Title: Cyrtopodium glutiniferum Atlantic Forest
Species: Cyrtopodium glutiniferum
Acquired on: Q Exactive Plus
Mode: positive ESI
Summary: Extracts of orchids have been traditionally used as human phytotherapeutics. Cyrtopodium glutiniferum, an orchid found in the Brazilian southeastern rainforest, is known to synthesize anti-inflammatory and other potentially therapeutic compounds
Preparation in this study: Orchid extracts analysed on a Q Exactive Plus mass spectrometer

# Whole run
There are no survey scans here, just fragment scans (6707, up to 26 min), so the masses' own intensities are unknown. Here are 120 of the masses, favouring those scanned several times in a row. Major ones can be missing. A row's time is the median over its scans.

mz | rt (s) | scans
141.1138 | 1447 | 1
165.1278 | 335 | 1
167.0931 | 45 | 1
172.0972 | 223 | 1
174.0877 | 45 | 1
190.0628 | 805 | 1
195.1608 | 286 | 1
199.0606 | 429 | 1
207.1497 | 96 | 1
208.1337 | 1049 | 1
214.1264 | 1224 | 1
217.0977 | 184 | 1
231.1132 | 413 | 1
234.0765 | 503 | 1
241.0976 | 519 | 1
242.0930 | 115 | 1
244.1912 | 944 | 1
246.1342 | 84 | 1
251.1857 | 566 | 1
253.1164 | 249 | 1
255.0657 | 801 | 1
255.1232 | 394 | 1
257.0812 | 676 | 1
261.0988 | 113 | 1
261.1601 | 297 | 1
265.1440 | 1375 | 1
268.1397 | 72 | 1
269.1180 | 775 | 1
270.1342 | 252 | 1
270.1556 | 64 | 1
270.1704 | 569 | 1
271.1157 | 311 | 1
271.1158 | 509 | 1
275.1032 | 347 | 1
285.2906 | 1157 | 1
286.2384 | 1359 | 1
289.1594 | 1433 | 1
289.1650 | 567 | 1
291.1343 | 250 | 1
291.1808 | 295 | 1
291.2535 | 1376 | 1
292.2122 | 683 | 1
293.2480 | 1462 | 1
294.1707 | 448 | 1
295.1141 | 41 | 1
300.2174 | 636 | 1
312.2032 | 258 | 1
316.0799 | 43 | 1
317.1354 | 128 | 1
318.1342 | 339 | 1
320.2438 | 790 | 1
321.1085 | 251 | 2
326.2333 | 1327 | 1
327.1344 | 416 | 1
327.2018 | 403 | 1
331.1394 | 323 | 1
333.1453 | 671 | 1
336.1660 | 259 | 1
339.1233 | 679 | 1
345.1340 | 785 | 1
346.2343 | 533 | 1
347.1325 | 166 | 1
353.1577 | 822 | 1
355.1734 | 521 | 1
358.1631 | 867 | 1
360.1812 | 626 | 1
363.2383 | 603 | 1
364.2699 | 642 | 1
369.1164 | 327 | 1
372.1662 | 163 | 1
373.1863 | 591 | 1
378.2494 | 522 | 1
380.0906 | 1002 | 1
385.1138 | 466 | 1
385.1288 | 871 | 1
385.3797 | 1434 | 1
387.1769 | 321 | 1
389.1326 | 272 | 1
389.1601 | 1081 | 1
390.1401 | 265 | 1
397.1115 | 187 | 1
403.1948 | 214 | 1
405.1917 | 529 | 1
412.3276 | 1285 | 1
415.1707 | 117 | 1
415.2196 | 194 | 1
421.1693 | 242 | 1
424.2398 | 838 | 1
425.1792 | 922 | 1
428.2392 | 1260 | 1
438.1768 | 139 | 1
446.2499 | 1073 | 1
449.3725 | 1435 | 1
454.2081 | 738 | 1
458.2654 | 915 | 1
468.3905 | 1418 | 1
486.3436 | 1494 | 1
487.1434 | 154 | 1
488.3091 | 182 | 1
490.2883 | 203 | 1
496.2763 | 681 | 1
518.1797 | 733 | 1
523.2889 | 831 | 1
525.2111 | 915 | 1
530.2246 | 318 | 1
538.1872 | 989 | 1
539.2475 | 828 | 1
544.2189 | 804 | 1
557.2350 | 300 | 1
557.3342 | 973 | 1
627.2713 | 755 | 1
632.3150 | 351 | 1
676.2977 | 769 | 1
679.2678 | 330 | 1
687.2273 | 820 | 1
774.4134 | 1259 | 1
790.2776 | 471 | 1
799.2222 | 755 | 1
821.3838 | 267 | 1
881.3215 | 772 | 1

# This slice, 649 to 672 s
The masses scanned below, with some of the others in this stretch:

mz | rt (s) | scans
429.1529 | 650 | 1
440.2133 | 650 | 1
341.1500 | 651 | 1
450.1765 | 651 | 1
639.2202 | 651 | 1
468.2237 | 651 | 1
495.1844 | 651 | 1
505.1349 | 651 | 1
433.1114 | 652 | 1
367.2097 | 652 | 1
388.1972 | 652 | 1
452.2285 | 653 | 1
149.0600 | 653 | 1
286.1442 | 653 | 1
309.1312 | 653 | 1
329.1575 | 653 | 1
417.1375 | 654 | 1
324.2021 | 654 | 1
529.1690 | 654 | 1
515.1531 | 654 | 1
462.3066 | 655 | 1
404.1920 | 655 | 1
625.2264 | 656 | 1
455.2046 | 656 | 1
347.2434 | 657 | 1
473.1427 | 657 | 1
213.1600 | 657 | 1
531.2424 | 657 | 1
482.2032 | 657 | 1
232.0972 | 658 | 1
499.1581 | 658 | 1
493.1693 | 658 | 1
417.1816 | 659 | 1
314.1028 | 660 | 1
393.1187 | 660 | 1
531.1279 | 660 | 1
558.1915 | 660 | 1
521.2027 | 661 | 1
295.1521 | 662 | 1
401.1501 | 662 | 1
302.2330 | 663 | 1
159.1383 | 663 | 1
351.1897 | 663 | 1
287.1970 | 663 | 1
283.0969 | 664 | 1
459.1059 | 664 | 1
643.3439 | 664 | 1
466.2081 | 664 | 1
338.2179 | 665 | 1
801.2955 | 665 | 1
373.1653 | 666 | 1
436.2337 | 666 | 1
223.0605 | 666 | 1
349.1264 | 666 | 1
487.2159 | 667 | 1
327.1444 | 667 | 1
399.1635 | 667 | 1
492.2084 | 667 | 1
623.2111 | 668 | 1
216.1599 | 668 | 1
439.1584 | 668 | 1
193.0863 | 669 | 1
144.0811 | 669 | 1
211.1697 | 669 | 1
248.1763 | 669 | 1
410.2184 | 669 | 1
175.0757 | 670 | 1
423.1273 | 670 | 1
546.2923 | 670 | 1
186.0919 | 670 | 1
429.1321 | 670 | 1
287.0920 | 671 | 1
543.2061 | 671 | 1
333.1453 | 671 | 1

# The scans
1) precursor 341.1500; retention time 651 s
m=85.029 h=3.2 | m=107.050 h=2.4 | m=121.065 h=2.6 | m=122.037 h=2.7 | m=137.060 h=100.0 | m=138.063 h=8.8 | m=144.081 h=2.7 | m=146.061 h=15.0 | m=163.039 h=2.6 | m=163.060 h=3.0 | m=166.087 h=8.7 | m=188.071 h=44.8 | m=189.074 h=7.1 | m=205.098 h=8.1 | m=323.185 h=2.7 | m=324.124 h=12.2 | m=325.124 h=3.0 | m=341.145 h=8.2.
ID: [M+H]+ of C19H20N2O4; probably COc1cc(CNC(Cc2c[nH]c3ccccc23)C(=O)O)ccc1O or a near isomer. (p = 0.87). Likely class: Carboxylic acids and derivatives.
Structure candidates for C19H20N2O4 [M+H]+, most likely first:
  COc1cc(CNC(Cc2c[nH]c3ccccc23)C(=O)O)ccc1O (0.29)
  COc1ccc(CNC(Cc2c[nH]c3ccccc23)C(=O)O)cc1O (in silico) (0.03)
  not listed (0.68)
Annotated peaks:
  m/z 205.098 C11H13N2O2+
  m/z 188.071 C11H10NO2+
  m/z 166.087 C9H12NO2+
  m/z 146.061 C9H8NO+
  m/z 137.060 C8H9O2+

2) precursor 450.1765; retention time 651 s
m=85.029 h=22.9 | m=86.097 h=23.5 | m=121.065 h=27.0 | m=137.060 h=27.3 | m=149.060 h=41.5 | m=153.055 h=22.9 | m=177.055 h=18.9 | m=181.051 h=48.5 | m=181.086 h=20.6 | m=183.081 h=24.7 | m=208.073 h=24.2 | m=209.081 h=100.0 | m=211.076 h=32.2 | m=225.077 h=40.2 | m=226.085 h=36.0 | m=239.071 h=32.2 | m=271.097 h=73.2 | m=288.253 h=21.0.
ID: Tentative composition C22H28NO9+. (p = 0.73).
Annotated peaks:
  m/z 239.071 C15H11O3+
  m/z 226.085 C11H14O5+•
  m/z 225.077 C11H13O5+
  m/z 211.076 C14H11O2+
  m/z 209.081 C11H13O4+
  m/z 183.081 C13H11O+
  m/z 181.086 C10H13O3+
  m/z 181.051 C9H9O4+
  m/z 177.055 C10H9O3+
  m/z 153.055 C8H9O3+
  m/z 149.060 C9H9O2+
  m/z 137.060 C8H9O2+
  m/z 121.065 C8H9O+
  m/z 85.029 C4H5O2+

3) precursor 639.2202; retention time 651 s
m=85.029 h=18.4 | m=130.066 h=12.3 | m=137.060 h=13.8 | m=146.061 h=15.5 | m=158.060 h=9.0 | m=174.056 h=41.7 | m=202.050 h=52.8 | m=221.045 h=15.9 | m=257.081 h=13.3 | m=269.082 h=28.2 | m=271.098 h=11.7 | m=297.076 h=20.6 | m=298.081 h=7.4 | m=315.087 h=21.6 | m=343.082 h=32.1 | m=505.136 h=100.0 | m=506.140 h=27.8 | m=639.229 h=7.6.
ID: Low-mass fragments fit 130.066 C9H8N+, 85.029 C4H5O2+. No confident formula. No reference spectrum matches.

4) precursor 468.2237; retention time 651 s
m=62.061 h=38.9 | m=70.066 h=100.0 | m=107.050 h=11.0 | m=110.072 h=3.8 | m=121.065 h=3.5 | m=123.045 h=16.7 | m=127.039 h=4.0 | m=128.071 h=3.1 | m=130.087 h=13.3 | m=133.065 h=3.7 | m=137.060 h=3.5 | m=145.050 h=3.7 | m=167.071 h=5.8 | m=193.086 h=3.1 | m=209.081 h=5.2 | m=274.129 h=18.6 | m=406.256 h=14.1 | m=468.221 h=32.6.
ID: Low-mass fragments fit 167.071 C9H11O3+, 130.087 C6H12NO2+, 123.045 C7H7O2+, 107.050 C7H7O+, 70.066 C4H8N+. Commonly read as 70.066 (proline immonium), though other structures fit. No confident formula. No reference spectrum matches.

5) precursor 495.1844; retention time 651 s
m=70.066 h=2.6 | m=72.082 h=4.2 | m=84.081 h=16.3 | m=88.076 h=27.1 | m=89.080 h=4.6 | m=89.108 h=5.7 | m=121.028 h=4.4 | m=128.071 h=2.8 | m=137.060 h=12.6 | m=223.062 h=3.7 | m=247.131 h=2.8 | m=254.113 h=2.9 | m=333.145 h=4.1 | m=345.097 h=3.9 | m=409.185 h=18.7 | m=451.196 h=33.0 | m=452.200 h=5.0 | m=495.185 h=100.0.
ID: Precursor loses CO2 to 451.196, C3H2O3 to 409.185. Low-mass fragments fit 128.071 C6H10NO2+, 89.108 C4H13N2+, 88.076 C4H10NO+, 84.081 C5H10N+, 72.082 C4H10N+, 70.066 C4H8N+. Commonly read as 84.081 (lysine or pipecolate immonium), though other structures fit. No confident formula. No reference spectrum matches.

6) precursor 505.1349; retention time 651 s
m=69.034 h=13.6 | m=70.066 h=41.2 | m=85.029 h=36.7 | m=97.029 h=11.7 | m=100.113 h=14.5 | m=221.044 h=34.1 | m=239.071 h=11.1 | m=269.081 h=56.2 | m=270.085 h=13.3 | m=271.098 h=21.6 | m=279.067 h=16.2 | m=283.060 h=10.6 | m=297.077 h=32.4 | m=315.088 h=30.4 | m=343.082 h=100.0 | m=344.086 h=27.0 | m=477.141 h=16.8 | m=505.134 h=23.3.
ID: Precursor loses CO to 477.141, C6H10O5 to 343.082. Low-mass fragments fit 100.113 C6H14N+, 97.029 C5H5O2+, 85.029 C4H5O2+, 70.066 C4H8N+, 69.034 C4H5O+. Commonly read as 70.066 (proline immonium), though other structures fit. No confident formula. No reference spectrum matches.

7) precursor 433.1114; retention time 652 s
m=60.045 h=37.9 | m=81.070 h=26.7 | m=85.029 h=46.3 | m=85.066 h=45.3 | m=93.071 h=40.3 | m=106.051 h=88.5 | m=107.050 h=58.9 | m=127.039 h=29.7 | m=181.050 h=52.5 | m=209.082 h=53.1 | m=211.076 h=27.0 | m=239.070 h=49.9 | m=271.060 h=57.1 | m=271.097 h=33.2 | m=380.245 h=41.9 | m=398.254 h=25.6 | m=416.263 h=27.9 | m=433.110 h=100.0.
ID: Precursor loses C6H10O5 to 271.060. Low-mass fragments fit 127.039 C6H7O3+, 107.050 C7H7O+, 106.051 C3H8NO3+, 93.071 C7H9+, 85.066 C5H9O+, 85.029 C4H5O2+, 81.070 C6H9+. No confident formula. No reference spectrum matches.

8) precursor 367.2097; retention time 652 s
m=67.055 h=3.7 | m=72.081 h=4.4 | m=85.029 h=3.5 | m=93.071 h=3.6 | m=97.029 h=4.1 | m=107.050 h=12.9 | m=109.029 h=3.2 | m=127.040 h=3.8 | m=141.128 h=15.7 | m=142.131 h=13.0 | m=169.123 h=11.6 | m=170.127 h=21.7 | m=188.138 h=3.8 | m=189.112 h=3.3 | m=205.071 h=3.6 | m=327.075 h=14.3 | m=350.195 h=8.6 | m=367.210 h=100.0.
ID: Low-mass fragments fit 169.123 C10H17O2+, 141.128 C9H17O+, 127.040 C6H7O3+, 109.029 C6H5O2+, 107.050 C7H7O+, 97.029 C5H5O2+, 93.071 C7H9+, 85.029 C4H5O2+, 72.081 C4H10N+, 67.055 C5H7+. No confident formula. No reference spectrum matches.

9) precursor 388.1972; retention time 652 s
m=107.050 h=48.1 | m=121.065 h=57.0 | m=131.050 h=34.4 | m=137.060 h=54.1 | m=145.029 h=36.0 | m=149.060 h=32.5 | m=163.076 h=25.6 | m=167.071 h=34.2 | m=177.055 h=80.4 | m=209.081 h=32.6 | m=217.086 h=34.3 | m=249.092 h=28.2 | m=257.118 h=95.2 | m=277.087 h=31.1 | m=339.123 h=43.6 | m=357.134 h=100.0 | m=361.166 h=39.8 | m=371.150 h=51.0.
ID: Reads as calcium adduct ion (CaC18H36O4S+). (p = 0.58)

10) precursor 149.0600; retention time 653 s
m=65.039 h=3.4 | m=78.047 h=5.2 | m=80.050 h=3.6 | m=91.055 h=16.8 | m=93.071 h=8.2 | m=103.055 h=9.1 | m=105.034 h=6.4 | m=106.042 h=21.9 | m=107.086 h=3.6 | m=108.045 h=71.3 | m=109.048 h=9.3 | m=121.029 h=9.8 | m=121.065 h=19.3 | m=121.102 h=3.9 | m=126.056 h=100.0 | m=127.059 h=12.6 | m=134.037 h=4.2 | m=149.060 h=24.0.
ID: Composition C9H9O2+; not identified further. Much of the strong signal is not assigned to this ion.

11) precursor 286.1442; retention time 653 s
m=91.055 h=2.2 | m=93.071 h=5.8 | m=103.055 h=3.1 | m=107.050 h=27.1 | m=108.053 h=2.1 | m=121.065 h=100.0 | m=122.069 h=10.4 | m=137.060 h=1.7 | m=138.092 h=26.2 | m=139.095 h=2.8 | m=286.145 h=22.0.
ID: Likely 3-(4-hydroxyphenyl)-N-[2-(4-hydroxyphenyl)ethyl]propanamide, O=C(CCc1ccc(O)cc1)NCCc1ccc(O)cc1 (C17H19NO3, [M+H]+). (p = 0.72). Likely class: Phenols.
Structure candidates for C17H19NO3 [M+H]+, most likely first:
  3-(4-hydroxyphenyl)-N-[2-(4-hydroxyphenyl)ethyl]propanamide, O=C(CCc1ccc(O)cc1)NCCc1ccc(O)cc1 (0.72)
  not listed (0.28)
Annotated peaks:
  m/z 286.145 precursor
  m/z 138.092 C8H12NO+
  m/z 121.065 C8H9O+
  m/z 107.050 C7H7O+ hydroxybenzyl
  m/z 93.071 C7H9+

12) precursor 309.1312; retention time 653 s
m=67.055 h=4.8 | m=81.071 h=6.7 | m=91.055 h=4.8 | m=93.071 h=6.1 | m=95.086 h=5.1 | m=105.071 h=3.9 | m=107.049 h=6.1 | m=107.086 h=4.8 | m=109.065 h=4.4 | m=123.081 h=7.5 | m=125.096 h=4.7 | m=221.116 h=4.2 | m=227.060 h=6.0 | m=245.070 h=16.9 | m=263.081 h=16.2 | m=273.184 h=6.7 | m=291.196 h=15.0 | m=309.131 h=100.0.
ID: Likely formula C14H22O6 ([M+Na]+, ion C14H22NaO6+). (p = 0.77).
Annotated peaks:
  m/z 309.131 precursor
  m/z 221.116 C11H18NaO3+ loss of C3H4O3
  m/z 125.096 C8H13O+
  m/z 123.081 C8H11O+
  m/z 109.065 C7H9O+
  m/z 107.086 C8H11+
  m/z 107.049 C7H7O+
  m/z 105.071 C8H9+
  m/z 95.086 C7H11+
  m/z 93.071 C7H9+
  m/z 91.055 C7H7+
  m/z 81.071 C6H9+
  m/z 67.055 C5H7+

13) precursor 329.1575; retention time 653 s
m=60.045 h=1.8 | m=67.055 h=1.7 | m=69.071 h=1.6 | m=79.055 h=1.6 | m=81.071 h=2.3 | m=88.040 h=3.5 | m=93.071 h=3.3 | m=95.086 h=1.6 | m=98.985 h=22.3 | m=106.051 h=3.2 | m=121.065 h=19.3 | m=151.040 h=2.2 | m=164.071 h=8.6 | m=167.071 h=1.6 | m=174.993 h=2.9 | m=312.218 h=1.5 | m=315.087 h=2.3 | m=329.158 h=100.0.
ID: Tentative composition C14H26NaO7+. (p = 0.65).
Annotated peaks:
  m/z 329.158 precursor
  m/z 167.071 C9H11O3+
  m/z 151.040 C8H7O3+
  m/z 121.065 C8H9O+
  m/z 95.086 C7H11+
  m/z 93.071 C7H9+
  m/z 81.071 C6H9+
  m/z 79.055 C6H7+
  m/z 69.071 C5H9+
  m/z 67.055 C5H7+

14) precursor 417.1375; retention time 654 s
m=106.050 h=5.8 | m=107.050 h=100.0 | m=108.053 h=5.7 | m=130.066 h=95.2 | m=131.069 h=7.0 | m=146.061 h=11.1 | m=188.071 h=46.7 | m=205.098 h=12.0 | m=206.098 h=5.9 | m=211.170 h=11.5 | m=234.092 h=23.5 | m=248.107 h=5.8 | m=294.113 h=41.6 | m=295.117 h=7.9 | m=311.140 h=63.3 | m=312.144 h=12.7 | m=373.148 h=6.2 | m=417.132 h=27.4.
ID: Tentative composition C16H26NaO11+. Another ion of the same compound would help confirm this.

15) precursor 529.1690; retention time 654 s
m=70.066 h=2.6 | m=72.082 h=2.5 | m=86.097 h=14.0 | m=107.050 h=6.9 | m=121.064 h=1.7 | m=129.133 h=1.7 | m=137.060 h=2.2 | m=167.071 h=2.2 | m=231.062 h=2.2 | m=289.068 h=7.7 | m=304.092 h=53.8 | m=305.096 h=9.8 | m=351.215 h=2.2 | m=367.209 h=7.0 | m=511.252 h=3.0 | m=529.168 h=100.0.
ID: Low-mass fragments fit 107.050 C7H7O+, 86.097 C5H12N+. Commonly read as 86.097 (leucine or isoleucine immonium), though other structures fit. No confident formula. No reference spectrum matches.

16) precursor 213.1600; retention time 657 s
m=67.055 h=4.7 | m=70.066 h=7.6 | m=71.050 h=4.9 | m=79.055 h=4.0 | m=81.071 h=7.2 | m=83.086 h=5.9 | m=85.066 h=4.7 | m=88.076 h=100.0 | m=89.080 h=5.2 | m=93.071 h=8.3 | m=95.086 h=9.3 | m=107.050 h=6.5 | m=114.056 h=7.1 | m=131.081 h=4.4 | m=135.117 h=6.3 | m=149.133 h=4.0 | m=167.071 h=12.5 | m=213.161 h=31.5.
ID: Likely formula C11H20N2O2 ([M+H]+, ion C11H21N2O2+). (p = 0.99).
Structure candidates for C11H20N2O2 [M+H]+, most likely first:
  N-cyclohexylmorpholine-4-carboxamide, O=C(NC1CCCCC1)N1CCOCC1 (0.15)
  not listed (0.85)
Annotated peaks:
  m/z 213.161 precursor
  m/z 135.117 C10H15+ loss of CH6N2O2
  m/z 131.081 C5H11N2O2+ loss of C6H10
  m/z 114.056 C5H8NO2+ loss of C6H13N
  m/z 107.050 C7H7O+
  m/z 95.086 C7H11+
  m/z 93.071 C7H9+
  m/z 88.076 C4H10NO+
  m/z 85.066 C5H9O+
  m/z 83.086 C6H11+
  m/z 81.071 C6H9+
  m/z 79.055 C6H7+
  m/z 71.050 C4H7O+
  m/z 70.066 C4H8N+
  m/z 67.055 C5H7+

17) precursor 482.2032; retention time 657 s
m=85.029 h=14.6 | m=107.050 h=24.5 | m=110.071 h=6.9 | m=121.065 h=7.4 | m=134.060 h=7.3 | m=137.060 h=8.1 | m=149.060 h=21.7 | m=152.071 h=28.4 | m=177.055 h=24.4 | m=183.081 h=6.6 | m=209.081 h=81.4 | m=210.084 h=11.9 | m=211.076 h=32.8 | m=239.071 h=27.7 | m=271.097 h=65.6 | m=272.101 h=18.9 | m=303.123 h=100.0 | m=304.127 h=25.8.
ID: Composition C23H32NO10+; not identified further. (p = 0.98).
Annotated peaks:
  m/z 271.097 C16H15O4+
  m/z 239.071 C15H11O3+
  m/z 211.076 C14H11O2+
  m/z 209.081 C11H13O4+
  m/z 183.081 C13H11O+
  m/z 177.055 C10H9O3+
  m/z 152.071 C8H10NO2+
  m/z 149.060 C9H9O2+
  m/z 137.060 C8H9O2+
  m/z 121.065 C8H9O+
  m/z 107.050 C7H7O+
  m/z 85.029 C4H5O2+

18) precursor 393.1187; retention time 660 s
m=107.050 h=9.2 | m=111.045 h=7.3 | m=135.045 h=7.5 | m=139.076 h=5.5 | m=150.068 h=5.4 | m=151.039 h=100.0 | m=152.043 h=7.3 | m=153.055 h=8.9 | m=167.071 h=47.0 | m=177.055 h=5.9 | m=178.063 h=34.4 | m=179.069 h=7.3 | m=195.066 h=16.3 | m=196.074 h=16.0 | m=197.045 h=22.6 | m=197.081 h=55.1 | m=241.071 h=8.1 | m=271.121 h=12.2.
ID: Likely formula C19H20O9 ([M+H]+, ion C19H21O9+). (p = 0.74).
Structure candidates for C19H20O9 [M+H]+, most likely first:
  COc1cc(C(=O)C(CO)Oc2c(OC)cc(C(=O)O)cc2OC)ccc1O (in silico) (0.18)
  not listed (0.82)
Annotated peaks:
  m/z 241.071 C11H13O6+
  m/z 197.081 C10H13O4+
  m/z 197.045 C9H9O5+
  m/z 196.074 C10H12O4+•
  m/z 195.066 C10H11O4+
  m/z 178.063 C10H10O3+•
  m/z 177.055 C10H9O3+
  m/z 167.071 C9H11O3+
  m/z 153.055 C8H9O3+
  m/z 151.039 C8H7O3+
  m/z 139.076 C8H11O2+
  m/z 135.045 C8H7O2+
  m/z 111.045 C6H7O2+
  m/z 107.050 C7H7O+

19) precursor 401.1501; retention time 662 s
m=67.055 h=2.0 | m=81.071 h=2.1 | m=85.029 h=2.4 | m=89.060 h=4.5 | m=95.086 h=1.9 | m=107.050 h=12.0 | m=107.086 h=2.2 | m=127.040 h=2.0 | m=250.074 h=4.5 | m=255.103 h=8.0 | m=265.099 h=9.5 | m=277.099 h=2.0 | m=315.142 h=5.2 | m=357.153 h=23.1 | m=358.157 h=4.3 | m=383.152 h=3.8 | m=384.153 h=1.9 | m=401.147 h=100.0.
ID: Low-mass fragments fit 127.040 C6H7O3+, 107.086 C8H11+, 107.050 C7H7O+, 95.086 C7H11+, 89.060 C4H9O2+, 85.029 C4H5O2+, 81.071 C6H9+, 67.055 C5H7+. Commonly read as 89.060 (polyethylene glycol unit), though other structures fit. No confident formula. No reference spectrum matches.

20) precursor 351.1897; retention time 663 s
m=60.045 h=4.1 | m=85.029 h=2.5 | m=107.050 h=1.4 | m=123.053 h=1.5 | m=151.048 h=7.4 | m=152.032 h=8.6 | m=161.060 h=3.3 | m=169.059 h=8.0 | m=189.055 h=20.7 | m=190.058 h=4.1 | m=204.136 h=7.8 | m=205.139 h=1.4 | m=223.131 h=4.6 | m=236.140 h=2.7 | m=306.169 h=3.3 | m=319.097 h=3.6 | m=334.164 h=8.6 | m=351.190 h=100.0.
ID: Likely formula C16H28N2O5 ([M+Na]+, ion C16H28N2NaO5+). (p = 0.96). Likely class: Carboxylic acids and derivatives.
Annotated peaks:
  m/z 351.190 precursor
  m/z 334.164 C16H25NNaO5+ loss of NH3
  m/z 306.169 C15H25NNaO4+ loss of CH3NO
  m/z 204.136 C11H19NNaO+
  m/z 189.055 C11H9O3+
  m/z 169.059 C5H10N2NaO3+
  m/z 161.060 C10H9O2+
  m/z 152.032 C5H7NNaO3+
  m/z 151.048 C5H8N2NaO2+
  m/z 123.053 C4H8N2NaO+
  m/z 107.050 C7H7O+
  m/z 85.029 C4H5O2+
  m/z 60.045 C2H6NO+

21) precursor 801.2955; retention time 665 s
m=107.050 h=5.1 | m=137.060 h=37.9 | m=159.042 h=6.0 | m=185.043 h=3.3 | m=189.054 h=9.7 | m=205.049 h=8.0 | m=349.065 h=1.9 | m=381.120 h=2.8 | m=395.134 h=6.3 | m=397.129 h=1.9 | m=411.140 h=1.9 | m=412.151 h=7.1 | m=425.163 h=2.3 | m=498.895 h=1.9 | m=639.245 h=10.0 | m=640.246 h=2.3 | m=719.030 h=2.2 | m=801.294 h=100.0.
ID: Precursor loses C6H10O5 to 639.245. Low-mass fragments fit 107.050 C7H7O+. No confident formula. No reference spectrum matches.

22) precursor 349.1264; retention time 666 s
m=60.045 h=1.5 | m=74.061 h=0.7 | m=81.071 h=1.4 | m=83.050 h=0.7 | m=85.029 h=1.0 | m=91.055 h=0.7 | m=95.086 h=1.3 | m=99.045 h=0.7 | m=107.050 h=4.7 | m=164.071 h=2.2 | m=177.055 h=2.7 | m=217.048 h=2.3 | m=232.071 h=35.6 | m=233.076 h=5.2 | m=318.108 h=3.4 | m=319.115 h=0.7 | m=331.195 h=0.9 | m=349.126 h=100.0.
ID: Likely formula C16H22O7 ([M+Na]+, ion C16H22NaO7+). (p = 0.97).
Structure candidates for C16H22O7 [M+Na]+, most likely first:
  COc1cc(C=CCO)cc(OC)c1OC(CO)COC(C)=O (in silico) (0.07)
  COC(=O)C(C)(O)COc1c(OC)cc(C=CCO)cc1OC (in silico) (0.03)
  not listed (0.90)
Annotated peaks:
  m/z 349.126 precursor
  m/z 232.071 C11H13NaO4+•
  m/z 217.048 C10H10NaO4+
  m/z 177.055 C10H9O3+
  m/z 107.050 C7H7O+
  m/z 81.071 C6H9+

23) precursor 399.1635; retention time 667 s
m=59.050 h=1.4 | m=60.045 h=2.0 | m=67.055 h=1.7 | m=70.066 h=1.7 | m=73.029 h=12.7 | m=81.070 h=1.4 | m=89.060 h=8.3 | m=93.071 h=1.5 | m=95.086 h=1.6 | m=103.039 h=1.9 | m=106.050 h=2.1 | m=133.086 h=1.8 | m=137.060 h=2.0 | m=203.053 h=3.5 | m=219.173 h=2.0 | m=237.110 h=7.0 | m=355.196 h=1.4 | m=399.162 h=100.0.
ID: Precursor loses C6H10O5 to 237.110. Low-mass fragments fit 106.050 C3H8NO3+, 95.086 C7H11+, 93.071 C7H9+, 89.060 C4H9O2+, 81.070 C6H9+, 73.029 C3H5O2+, 70.066 C4H8N+, 67.055 C5H7+, 60.045 C2H6NO+, 59.050 C3H7O+. Commonly read as 89.060 (polyethylene glycol unit), though other structures fit. No confident formula. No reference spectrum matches.

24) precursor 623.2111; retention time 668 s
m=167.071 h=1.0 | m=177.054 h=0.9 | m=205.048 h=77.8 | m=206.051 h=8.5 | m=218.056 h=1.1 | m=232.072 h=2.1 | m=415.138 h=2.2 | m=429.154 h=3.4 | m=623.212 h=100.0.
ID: Likely formula C31H36O12 ([M+Na]+, ion C31H36NaO12+). (p = 0.89).
Annotated peaks:
  m/z 623.212 precursor
  m/z 429.154 C21H26NaO8+
  m/z 205.048 C9H10NaO4+

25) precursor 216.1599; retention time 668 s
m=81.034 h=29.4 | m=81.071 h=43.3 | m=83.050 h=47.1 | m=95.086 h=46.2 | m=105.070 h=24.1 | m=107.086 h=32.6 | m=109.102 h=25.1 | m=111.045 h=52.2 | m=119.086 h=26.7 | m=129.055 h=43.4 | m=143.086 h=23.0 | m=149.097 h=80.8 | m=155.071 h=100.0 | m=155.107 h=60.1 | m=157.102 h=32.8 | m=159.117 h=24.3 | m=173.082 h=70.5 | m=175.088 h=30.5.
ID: Likely formula C11H21NO3 ([M+H]+, ion C11H22NO3+). (p = 0.76).
Annotated peaks:
  m/z 155.107 C9H15O2+ loss of C2H7NO
  m/z 149.097 C10H13O+
  m/z 129.055 C6H9O3+ loss of C5H13N
  m/z 119.086 C9H11+
  m/z 111.045 C6H7O2+
  m/z 109.102 C8H13+
  m/z 107.086 C8H11+
  m/z 105.070 C8H9+
  m/z 95.086 C7H11+
  m/z 83.050 C5H7O+
  m/z 81.071 C6H9+
  m/z 81.034 C5H5O+

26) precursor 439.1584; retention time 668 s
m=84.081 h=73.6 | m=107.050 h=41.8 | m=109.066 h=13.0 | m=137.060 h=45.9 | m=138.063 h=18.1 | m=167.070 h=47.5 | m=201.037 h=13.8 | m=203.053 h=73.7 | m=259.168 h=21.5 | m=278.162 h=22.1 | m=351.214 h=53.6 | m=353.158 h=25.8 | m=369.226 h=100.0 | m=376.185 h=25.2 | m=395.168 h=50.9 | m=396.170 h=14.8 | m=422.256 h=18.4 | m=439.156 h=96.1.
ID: Precursor loses C3H2O3 to 353.158. Low-mass fragments fit 107.050 C7H7O+, 84.081 C5H10N+. Commonly read as 84.081 (lysine or pipecolate immonium), though other structures fit. No confident formula. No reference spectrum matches.

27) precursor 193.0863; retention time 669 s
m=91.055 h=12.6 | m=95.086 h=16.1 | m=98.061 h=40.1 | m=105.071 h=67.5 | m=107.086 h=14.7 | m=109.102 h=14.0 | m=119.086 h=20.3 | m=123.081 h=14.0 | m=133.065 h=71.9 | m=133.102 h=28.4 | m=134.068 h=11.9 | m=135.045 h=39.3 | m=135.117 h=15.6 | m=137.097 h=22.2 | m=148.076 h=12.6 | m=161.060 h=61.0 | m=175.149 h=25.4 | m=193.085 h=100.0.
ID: Precursor loses CH4O to 161.060, C2H4O2 to 133.065, C2H2O3 to 119.086, C3H2O3 to 107.086. Low-mass fragments fit 137.097 C9H13O+, 133.102 C10H13+, 123.081 C8H11O+, 119.086 C9H11+, 109.102 C8H13+, 107.086 C8H11+, 105.071 C8H9+, 98.061 C5H8NO+, 95.086 C7H11+, 91.055 C7H7+. Commonly read as 91.055 (benzyl or tropylium), though other structures fit. No confident formula. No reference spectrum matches.

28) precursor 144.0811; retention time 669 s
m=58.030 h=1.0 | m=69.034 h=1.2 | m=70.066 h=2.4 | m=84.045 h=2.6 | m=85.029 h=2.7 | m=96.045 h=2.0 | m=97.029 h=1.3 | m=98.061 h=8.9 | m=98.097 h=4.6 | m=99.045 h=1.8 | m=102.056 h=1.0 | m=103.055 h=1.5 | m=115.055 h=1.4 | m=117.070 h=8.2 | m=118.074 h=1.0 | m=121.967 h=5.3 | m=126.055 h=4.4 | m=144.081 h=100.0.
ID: Tentative composition C10H10N+.

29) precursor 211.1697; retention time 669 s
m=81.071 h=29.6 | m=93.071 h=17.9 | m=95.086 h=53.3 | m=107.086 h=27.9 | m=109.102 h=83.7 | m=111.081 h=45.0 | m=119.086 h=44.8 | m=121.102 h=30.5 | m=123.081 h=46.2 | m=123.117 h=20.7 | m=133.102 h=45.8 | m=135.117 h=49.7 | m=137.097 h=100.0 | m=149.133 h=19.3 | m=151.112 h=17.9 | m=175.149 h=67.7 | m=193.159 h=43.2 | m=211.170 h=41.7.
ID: Composition C13H23O2+; not identified further. (p = 1.00).
Annotated peaks:
  m/z 211.170 precursor
  m/z 193.159 C13H21O+ loss of H2O
  m/z 175.149 C13H19+ loss of 2 H2O
  m/z 151.112 C10H15O+ loss of C3H8O
  m/z 149.133 C11H17+ loss of C2H6O2
  m/z 137.097 C9H13O+ loss of C4H10O
  m/z 135.117 C10H15+ loss of C3H8O2
  m/z 133.102 C10H13+
  m/z 123.117 C9H15+ loss of C4H8O2
  m/z 123.081 C8H11O+ loss of C5H12O
  m/z 121.102 C9H13+ loss of C4H10O2
  m/z 111.081 C7H11O+
  m/z 109.102 C8H13+
  m/z 107.086 C8H11+
  m/z 95.086 C7H11+
  m/z 93.071 C7H9+
  m/z 81.071 C6H9+

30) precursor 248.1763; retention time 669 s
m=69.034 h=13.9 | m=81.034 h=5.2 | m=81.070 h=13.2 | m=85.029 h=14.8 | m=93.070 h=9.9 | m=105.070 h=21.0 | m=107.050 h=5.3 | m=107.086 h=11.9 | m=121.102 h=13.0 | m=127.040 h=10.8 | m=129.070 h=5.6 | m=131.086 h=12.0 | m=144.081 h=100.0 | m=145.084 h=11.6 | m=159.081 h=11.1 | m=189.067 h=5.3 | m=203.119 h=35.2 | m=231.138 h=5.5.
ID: Precursor loses C2H7N to 203.119. Candidate ion formulas, none certain: C14H22N3O+, score 0.51. The first would be C14H21N3O as [M+H]+. Assuming C14H22N3O+: assigned ions: 203.119 C12H15N2O+, 159.081 C11H11O+, 144.081 C10H10N+, 131.086 C10H11+, 129.070 C10H9+, 121.102 C9H13+, 107.086 C8H11+, 107.050 C7H7O+, 105.070 C8H9+, 93.070 C7H9+, 81.070 C6H9+, 81.034 C5H5O+, 69.034 C4H5O+. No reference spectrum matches.

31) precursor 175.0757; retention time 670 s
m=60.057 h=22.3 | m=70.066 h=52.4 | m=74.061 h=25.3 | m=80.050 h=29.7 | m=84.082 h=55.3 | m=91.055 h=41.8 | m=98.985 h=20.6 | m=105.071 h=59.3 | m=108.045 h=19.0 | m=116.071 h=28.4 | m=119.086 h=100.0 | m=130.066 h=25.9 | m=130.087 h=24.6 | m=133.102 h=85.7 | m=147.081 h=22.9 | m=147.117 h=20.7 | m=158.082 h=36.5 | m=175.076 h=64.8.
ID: Precursor loses CO to 147.081. Low-mass fragments fit 130.066 C9H8N+, 119.086 C9H11+, 108.045 C6H6NO+, 105.071 C8H9+, 91.055 C7H7+, 84.082 C5H10N+, 80.050 C5H6N+. Commonly read as 130.066 (indole methylene), 91.055 (benzyl or tropylium), 84.082 (lysine or pipecolate immonium), though other structures fit. No confident formula. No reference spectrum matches.

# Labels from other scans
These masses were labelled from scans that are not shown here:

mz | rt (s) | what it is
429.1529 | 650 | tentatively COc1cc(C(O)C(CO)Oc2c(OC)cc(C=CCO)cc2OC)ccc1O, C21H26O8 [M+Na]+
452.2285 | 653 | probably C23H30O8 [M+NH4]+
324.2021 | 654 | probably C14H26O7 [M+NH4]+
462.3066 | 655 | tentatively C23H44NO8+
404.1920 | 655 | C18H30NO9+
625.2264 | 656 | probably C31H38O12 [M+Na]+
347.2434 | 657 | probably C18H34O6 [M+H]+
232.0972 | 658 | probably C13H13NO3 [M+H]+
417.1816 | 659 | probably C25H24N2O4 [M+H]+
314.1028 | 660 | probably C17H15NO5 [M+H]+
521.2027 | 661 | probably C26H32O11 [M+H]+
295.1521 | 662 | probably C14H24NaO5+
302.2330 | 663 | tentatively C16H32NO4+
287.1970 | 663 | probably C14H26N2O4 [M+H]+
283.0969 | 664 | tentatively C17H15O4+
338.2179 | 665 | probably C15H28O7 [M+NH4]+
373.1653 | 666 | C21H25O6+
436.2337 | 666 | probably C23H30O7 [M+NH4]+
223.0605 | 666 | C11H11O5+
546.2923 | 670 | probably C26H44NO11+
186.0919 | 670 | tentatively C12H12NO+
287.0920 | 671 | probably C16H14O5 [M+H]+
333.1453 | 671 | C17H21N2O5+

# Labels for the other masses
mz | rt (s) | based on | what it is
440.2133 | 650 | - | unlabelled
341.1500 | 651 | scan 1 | likely COc1cc(CNC(Cc2c[nH]c3ccccc23)C(=O)O)ccc1O or an isomer, C19H20N2O4 [M+H]+
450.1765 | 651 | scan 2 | tentatively C22H28NO9+
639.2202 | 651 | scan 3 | unlabelled
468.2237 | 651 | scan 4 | unlabelled
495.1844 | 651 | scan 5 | unlabelled
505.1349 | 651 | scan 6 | unlabelled
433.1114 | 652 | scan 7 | unlabelled
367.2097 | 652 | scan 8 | unlabelled
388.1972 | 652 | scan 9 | probably a calcium adduct ion
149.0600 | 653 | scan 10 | probably C9H9O2+ (the spectrum may be mixed)
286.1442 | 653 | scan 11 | likely 3-(4-hydroxyphenyl)-N-[2-(4-hydroxyphenyl)ethyl]propanamide, C17H19NO3 [M+H]+
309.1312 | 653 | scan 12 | probably C14H22O6 [M+Na]+
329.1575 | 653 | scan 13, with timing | probably [M+Na]+ of the molecule that gives 324.2021 (C14H26O7)
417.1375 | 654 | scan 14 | tentatively C16H26NaO11+
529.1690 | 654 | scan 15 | unlabelled
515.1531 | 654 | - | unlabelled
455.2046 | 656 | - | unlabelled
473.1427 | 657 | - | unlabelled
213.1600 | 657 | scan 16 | probably C11H20N2O2 [M+H]+
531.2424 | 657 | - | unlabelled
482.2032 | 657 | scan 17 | C23H32NO10+
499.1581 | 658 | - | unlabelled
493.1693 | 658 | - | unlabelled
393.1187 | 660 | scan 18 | probably C19H20O9 [M+H]+
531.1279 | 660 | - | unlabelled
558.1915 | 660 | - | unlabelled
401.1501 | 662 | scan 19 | unlabelled
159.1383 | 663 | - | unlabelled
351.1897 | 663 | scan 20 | probably C16H28N2O5 [M+Na]+
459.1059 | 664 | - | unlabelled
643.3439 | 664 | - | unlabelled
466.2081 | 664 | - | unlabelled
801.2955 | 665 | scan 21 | unlabelled
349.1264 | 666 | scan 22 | probably C16H22O7 [M+Na]+
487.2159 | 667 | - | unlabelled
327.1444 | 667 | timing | probably [M+H]+ of the molecule that gives 349.1264 (C16H22O7)
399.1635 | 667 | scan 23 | unlabelled
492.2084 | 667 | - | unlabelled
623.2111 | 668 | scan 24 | probably C31H36O12 [M+Na]+
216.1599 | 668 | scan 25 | probably C11H21NO3 [M+H]+
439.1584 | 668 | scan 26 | unlabelled
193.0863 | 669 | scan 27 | unlabelled
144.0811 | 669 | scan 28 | tentatively C10H10N+
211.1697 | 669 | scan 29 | C13H23O2+
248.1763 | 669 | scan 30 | unlabelled
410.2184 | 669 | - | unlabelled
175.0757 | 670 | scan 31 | unlabelled
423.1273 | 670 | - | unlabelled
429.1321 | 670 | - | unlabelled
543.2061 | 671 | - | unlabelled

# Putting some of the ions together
- At 654 s, 2 masses probably come from one molecule, C14H26O7: 324.2021 [M+NH4]+ and 329.1575 [M+Na]+.
- At 666 s, 2 masses probably come from one molecule, C16H22O7: 349.1264 [M+Na]+ and 327.1444 [M+H]+.